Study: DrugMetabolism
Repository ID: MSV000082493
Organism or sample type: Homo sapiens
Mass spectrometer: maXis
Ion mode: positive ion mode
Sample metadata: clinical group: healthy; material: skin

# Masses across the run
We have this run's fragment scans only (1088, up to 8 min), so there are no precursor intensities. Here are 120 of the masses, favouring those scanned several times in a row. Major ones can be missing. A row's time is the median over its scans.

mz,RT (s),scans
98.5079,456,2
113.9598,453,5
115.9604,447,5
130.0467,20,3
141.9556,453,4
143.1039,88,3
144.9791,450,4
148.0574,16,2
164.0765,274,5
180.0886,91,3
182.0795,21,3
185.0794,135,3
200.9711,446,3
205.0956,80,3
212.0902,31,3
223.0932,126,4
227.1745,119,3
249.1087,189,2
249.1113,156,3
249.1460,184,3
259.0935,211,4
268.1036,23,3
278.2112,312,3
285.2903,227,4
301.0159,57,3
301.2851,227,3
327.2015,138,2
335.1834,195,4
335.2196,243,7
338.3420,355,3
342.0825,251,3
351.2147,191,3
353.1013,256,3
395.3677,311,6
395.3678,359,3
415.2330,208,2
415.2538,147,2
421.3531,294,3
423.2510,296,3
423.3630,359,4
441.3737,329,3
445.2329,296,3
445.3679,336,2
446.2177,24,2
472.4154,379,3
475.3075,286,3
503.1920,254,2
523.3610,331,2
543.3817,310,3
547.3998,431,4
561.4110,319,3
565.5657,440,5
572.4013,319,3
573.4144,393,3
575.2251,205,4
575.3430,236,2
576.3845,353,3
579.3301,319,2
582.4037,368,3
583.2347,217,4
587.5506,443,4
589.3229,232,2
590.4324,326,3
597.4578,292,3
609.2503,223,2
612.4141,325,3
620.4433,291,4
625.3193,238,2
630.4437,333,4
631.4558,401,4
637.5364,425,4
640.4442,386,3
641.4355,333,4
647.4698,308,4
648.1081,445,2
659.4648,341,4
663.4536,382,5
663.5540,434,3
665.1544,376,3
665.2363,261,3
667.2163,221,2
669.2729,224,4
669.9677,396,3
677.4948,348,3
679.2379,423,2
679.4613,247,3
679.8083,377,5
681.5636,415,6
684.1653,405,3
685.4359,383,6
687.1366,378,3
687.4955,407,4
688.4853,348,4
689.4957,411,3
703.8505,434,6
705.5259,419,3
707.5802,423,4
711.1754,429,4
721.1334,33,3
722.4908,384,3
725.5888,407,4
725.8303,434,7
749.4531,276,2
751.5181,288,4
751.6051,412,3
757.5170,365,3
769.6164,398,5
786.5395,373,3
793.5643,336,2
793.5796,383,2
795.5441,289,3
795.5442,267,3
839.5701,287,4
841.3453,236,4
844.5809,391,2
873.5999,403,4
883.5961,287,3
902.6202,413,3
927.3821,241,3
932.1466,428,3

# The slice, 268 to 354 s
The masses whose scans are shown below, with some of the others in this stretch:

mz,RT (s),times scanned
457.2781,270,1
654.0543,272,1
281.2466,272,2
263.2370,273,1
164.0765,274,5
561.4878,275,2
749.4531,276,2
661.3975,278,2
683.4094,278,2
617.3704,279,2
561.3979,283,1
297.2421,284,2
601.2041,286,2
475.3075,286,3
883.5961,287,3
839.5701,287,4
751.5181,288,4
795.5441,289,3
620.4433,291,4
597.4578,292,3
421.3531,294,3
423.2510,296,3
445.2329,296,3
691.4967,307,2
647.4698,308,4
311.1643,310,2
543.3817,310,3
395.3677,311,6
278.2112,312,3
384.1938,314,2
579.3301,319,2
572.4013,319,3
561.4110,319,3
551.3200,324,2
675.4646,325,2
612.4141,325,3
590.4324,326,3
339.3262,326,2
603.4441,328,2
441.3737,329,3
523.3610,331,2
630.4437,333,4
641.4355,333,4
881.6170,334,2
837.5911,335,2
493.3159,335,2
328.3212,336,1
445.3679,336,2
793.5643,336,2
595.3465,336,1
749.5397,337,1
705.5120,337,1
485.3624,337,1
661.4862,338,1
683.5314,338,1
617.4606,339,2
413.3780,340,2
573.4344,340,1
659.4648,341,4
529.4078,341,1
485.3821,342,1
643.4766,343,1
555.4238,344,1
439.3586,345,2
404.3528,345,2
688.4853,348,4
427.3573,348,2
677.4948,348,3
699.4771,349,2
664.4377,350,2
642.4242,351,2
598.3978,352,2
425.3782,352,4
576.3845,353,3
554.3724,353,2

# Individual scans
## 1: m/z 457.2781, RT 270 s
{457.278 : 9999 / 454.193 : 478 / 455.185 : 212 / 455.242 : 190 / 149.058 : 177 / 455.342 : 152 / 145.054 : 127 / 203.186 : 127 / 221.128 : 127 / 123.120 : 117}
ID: Composition C22H42NaO8+; not identified further. This ion alone may not settle the call.

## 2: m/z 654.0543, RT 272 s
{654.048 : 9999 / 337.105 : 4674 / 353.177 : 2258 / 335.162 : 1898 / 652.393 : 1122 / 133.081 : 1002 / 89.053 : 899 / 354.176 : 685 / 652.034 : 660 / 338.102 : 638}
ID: Unassigned.

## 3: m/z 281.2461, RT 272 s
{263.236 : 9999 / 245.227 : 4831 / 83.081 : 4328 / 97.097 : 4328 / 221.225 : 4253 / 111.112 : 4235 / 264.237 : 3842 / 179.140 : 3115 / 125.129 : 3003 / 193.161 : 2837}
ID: Composition C18H33O2+; not identified further. A better scan would help confirm this. Much of the strong signal is not assigned to this ion.

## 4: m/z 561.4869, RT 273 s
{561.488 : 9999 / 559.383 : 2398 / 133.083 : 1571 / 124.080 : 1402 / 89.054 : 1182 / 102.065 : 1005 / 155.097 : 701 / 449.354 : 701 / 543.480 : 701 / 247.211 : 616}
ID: Best ion formula, uncertain: C36H65O4+. A better scan would help confirm this.

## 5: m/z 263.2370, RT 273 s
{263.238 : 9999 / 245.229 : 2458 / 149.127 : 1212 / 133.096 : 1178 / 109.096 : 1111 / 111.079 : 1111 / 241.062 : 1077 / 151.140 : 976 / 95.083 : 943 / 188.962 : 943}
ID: Best ion formula, uncertain: C18H31O+.

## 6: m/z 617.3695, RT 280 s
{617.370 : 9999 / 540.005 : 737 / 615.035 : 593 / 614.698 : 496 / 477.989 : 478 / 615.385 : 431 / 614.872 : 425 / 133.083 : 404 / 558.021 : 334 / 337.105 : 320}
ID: Best ion formula, uncertain: C28H57O14+. A better scan would help confirm this.

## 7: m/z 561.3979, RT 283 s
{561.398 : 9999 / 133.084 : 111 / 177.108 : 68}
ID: Tentatively Octaethylene glycol monododecyl ether, CCCCCCCCCCCCOCCOCCOCCOCCOCCOCCOCCOCCO or a related isomer (C28H58O9, [M+Na]+). A better scan would help confirm this. Confidence 0.54.
Peak formulas, by exact mass: 133.084 = C6H13O3+; 561.398 = C28H58NaO9+ precursor

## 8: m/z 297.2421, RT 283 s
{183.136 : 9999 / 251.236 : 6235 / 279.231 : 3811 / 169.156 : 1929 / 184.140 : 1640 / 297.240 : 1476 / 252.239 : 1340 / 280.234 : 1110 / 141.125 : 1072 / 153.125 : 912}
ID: C18H33O3+; most likely C18H32O3 as [M+H]+. No structure assigned. Confidence 0.84.
Peak formulas, by exact mass: 153.125 = C10H17O+; 169.156 = C11H21O+; 183.136 = C11H19O2+; 251.236 = C17H31O+; 279.231 = C18H31O2+; 297.240 = C18H33O3+ precursor

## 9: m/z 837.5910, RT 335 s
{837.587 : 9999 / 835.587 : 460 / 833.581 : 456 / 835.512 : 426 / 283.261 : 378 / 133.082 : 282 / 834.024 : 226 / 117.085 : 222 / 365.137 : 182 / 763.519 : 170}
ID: Best ion formula, uncertain: C42H86NaO14+. This ion alone may not settle the call.

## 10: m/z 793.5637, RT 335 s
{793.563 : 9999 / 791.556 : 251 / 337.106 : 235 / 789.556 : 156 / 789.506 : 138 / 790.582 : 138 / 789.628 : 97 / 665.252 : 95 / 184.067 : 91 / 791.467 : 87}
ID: Best ion formula, uncertain: C44H83NaO8P+. This ion alone may not settle the call.

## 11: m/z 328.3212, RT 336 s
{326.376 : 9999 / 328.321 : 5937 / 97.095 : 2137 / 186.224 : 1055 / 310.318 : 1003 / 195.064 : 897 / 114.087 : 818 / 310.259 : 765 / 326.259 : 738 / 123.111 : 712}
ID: Best ion formula, uncertain: C20H42NO2+. A better scan would help confirm this. Much of the strong signal is not assigned to this ion.

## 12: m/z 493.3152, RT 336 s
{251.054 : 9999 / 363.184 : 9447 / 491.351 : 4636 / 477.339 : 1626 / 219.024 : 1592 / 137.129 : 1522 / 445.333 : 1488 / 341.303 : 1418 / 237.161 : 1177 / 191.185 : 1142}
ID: Tentatively Sinapic acid, CCCCC(CC)COC(=O)C(=Cc1cc(OC)c(O)c(OC)c1)C(=O)OCC(CC)CCCC (C28H44O7, [M+H]+).

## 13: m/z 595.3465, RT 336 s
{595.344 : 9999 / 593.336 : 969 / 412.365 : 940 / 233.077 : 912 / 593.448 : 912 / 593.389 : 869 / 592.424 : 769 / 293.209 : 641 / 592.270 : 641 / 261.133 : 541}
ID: Best ion formula, uncertain: C30H52NaO10+. This ion alone may not settle the call.

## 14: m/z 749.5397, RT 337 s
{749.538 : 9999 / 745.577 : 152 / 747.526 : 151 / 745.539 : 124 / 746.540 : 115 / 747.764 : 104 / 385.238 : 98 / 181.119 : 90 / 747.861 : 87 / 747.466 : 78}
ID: Best ion formula, uncertain: C38H78NaO12+. This ion alone may not settle the call.

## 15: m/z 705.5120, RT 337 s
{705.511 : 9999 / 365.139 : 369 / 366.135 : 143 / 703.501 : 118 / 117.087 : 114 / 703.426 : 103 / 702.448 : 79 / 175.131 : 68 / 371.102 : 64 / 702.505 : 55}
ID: Best ion formula, uncertain: C36H74NaO11+. This ion alone may not settle the call.

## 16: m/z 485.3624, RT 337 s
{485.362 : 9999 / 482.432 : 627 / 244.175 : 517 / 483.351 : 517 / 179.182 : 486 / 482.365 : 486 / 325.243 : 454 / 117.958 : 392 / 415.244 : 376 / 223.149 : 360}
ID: Best ion formula, uncertain: C29H50NaO4+. This ion alone may not settle the call.

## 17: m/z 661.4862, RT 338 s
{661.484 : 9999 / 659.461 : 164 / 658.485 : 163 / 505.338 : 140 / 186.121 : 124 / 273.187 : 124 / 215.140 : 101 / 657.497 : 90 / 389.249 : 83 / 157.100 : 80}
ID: Best ion formula, uncertain: C34H70NaO10+. This ion alone may not settle the call.

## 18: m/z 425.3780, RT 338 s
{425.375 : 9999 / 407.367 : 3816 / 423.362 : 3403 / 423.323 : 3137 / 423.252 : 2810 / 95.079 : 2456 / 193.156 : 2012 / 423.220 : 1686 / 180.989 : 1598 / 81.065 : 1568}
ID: Best ion formula, uncertain: C30H49O+.

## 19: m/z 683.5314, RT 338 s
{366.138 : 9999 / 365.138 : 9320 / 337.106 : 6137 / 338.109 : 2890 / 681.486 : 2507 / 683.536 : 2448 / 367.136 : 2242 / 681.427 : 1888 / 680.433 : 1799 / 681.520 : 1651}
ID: Best ion formula, uncertain: C36H75O11+. A better scan would help confirm this.

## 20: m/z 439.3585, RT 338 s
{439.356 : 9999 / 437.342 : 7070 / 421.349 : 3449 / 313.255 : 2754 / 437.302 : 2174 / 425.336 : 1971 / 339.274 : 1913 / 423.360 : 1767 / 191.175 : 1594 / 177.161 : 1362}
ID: Best ion formula, uncertain: C30H47O2+.

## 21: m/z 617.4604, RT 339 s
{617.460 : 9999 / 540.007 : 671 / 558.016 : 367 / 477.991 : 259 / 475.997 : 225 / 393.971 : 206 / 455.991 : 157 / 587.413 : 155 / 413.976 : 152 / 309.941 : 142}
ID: Best ion formula, uncertain: C32H66NaO9+. This ion alone may not settle the call.

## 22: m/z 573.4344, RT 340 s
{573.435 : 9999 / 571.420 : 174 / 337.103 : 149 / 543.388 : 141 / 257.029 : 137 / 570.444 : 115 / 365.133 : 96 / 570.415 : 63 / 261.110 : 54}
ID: Composition C30H62NaO8+; not identified further. This ion alone may not settle the call.

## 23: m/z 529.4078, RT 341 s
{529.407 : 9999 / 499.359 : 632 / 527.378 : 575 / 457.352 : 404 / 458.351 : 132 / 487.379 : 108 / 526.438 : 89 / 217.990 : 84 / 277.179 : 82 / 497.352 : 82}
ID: Composition C28H58NaO7+; not identified further. This ion alone may not settle the call.

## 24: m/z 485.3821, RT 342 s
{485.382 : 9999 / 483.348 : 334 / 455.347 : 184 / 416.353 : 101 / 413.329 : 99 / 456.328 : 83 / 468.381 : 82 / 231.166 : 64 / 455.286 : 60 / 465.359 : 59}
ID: Composition C26H54NaO6+; not identified further. This ion alone may not settle the call.

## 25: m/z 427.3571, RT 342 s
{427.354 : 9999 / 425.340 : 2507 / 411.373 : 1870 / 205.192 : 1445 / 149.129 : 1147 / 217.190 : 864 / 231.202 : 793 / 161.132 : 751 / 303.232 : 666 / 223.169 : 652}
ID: Best ion formula, uncertain: C29H47O2+.

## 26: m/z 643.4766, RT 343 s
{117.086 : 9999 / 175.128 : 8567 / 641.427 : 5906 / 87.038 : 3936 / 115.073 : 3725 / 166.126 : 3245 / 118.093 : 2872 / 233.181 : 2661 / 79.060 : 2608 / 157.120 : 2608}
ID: Best ion formula, uncertain: C36H67O9+. A better scan would help confirm this. Much of the strong signal is not assigned to this ion.

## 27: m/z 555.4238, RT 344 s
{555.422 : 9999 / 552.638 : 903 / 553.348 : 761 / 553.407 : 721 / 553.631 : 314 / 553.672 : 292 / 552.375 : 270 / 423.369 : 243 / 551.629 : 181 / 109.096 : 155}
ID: Best ion formula, uncertain: C30H60NaO7+. This ion alone may not settle the call.

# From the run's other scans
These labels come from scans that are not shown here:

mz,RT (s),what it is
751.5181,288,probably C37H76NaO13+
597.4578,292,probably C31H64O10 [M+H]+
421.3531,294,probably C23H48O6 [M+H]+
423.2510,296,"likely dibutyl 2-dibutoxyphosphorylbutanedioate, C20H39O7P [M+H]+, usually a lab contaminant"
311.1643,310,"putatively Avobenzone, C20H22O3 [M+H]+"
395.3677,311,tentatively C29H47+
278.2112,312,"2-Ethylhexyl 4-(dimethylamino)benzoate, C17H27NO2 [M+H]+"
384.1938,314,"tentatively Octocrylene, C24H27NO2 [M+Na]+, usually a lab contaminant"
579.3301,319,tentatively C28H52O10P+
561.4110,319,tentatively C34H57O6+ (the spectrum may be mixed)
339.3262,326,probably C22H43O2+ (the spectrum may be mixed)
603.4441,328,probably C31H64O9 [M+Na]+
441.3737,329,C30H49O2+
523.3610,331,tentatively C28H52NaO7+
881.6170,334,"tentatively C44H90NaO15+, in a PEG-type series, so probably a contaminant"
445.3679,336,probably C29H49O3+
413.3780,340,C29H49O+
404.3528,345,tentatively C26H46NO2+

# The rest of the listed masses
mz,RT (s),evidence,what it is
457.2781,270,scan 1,probably C22H42NaO8+
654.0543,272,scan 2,unknown
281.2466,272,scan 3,probably C18H33O2+ (the spectrum may be mixed)
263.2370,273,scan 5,tentatively C18H31O+
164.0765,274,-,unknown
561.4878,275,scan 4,tentatively C36H65O4+
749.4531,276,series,"likely a PEG-type polymer or detergent, one of a series 44.026 Da apart in neutral mass"
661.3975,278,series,"likely a PEG-type polymer or detergent, one of a series 44.026 Da apart in neutral mass"
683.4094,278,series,"likely a PEG-type polymer or detergent, one of a series 44.026 Da apart in neutral mass"
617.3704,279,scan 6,"tentatively C28H57O14+, in a PEG-type series, so probably a contaminant"
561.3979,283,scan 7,"tentatively Octaethylene glycol monododecyl ether or an isomer, C28H58O9 [M+Na]+, usually a lab contaminant"
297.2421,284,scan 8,probably C18H32O3 [M+H]+
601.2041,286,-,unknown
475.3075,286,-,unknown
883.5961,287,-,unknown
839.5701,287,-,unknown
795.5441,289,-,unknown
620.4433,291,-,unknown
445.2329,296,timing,"probably [M+Na]+ of the molecule that gives 423.2510 (likely dibutyl 2-dibutoxyphosphorylbutanedioate), usually a lab contaminant"
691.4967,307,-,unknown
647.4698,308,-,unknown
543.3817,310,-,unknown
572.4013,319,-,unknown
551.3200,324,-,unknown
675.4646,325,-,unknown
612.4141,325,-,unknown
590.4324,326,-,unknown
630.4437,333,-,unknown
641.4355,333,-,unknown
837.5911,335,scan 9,"tentatively C42H86NaO14+, in a PEG-type series, so probably a contaminant"
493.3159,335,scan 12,"tentatively Sinapic acid, C28H44O7 [M+H]+, usually a lab contaminant"
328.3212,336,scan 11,tentatively C20H42NO2+ (the spectrum may be mixed)
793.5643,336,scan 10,"tentatively C44H83NaO8P+, in a PEG-type series, so probably a contaminant"
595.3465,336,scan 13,tentatively C30H52NaO10+
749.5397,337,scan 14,"tentatively C38H78NaO12+, in a PEG-type series, so probably a contaminant"
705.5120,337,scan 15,"tentatively C36H74NaO11+, in a PEG-type series, so probably a contaminant"
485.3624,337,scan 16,tentatively C29H50NaO4+
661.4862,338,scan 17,"tentatively C34H70NaO10+, in a PEG-type series, so probably a contaminant"
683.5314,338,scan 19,tentatively C36H75O11+
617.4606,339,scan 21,"tentatively C32H66NaO9+, in a PEG-type series, so probably a contaminant"
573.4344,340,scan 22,"probably C30H62NaO8+, in a PEG-type series, so probably a contaminant"
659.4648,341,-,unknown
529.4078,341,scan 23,"probably C28H58NaO7+, in a PEG-type series, so probably a contaminant"
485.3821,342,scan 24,"probably C26H54NaO6+, in a PEG-type series, so probably a contaminant"
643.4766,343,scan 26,tentatively C36H67O9+ (the spectrum may be mixed)
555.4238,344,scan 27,tentatively C30H60NaO7+
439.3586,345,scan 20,tentatively C30H47O2+
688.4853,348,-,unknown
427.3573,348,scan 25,tentatively C29H47O2+
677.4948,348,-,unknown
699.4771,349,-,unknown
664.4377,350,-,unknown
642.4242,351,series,"likely a PEG-type polymer or detergent, one of a series 44.026 Da apart in neutral mass"
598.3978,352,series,"likely a PEG-type polymer or detergent, one of a series 44.026 Da apart in neutral mass"
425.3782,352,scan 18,tentatively C30H49O+
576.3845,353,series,"likely a PEG-type polymer or detergent, one of a series 44.026 Da apart in neutral mass"
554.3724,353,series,"likely a PEG-type polymer or detergent, one of a series 44.026 Da apart in neutral mass"

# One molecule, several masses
- At 296 s, 2 masses probably come from one molecule, likely dibutyl 2-dibutoxyphosphorylbutanedioate (C20H39O7P), usually a lab contaminant: 423.2510 [M+H]+ and 445.2329 [M+Na]+.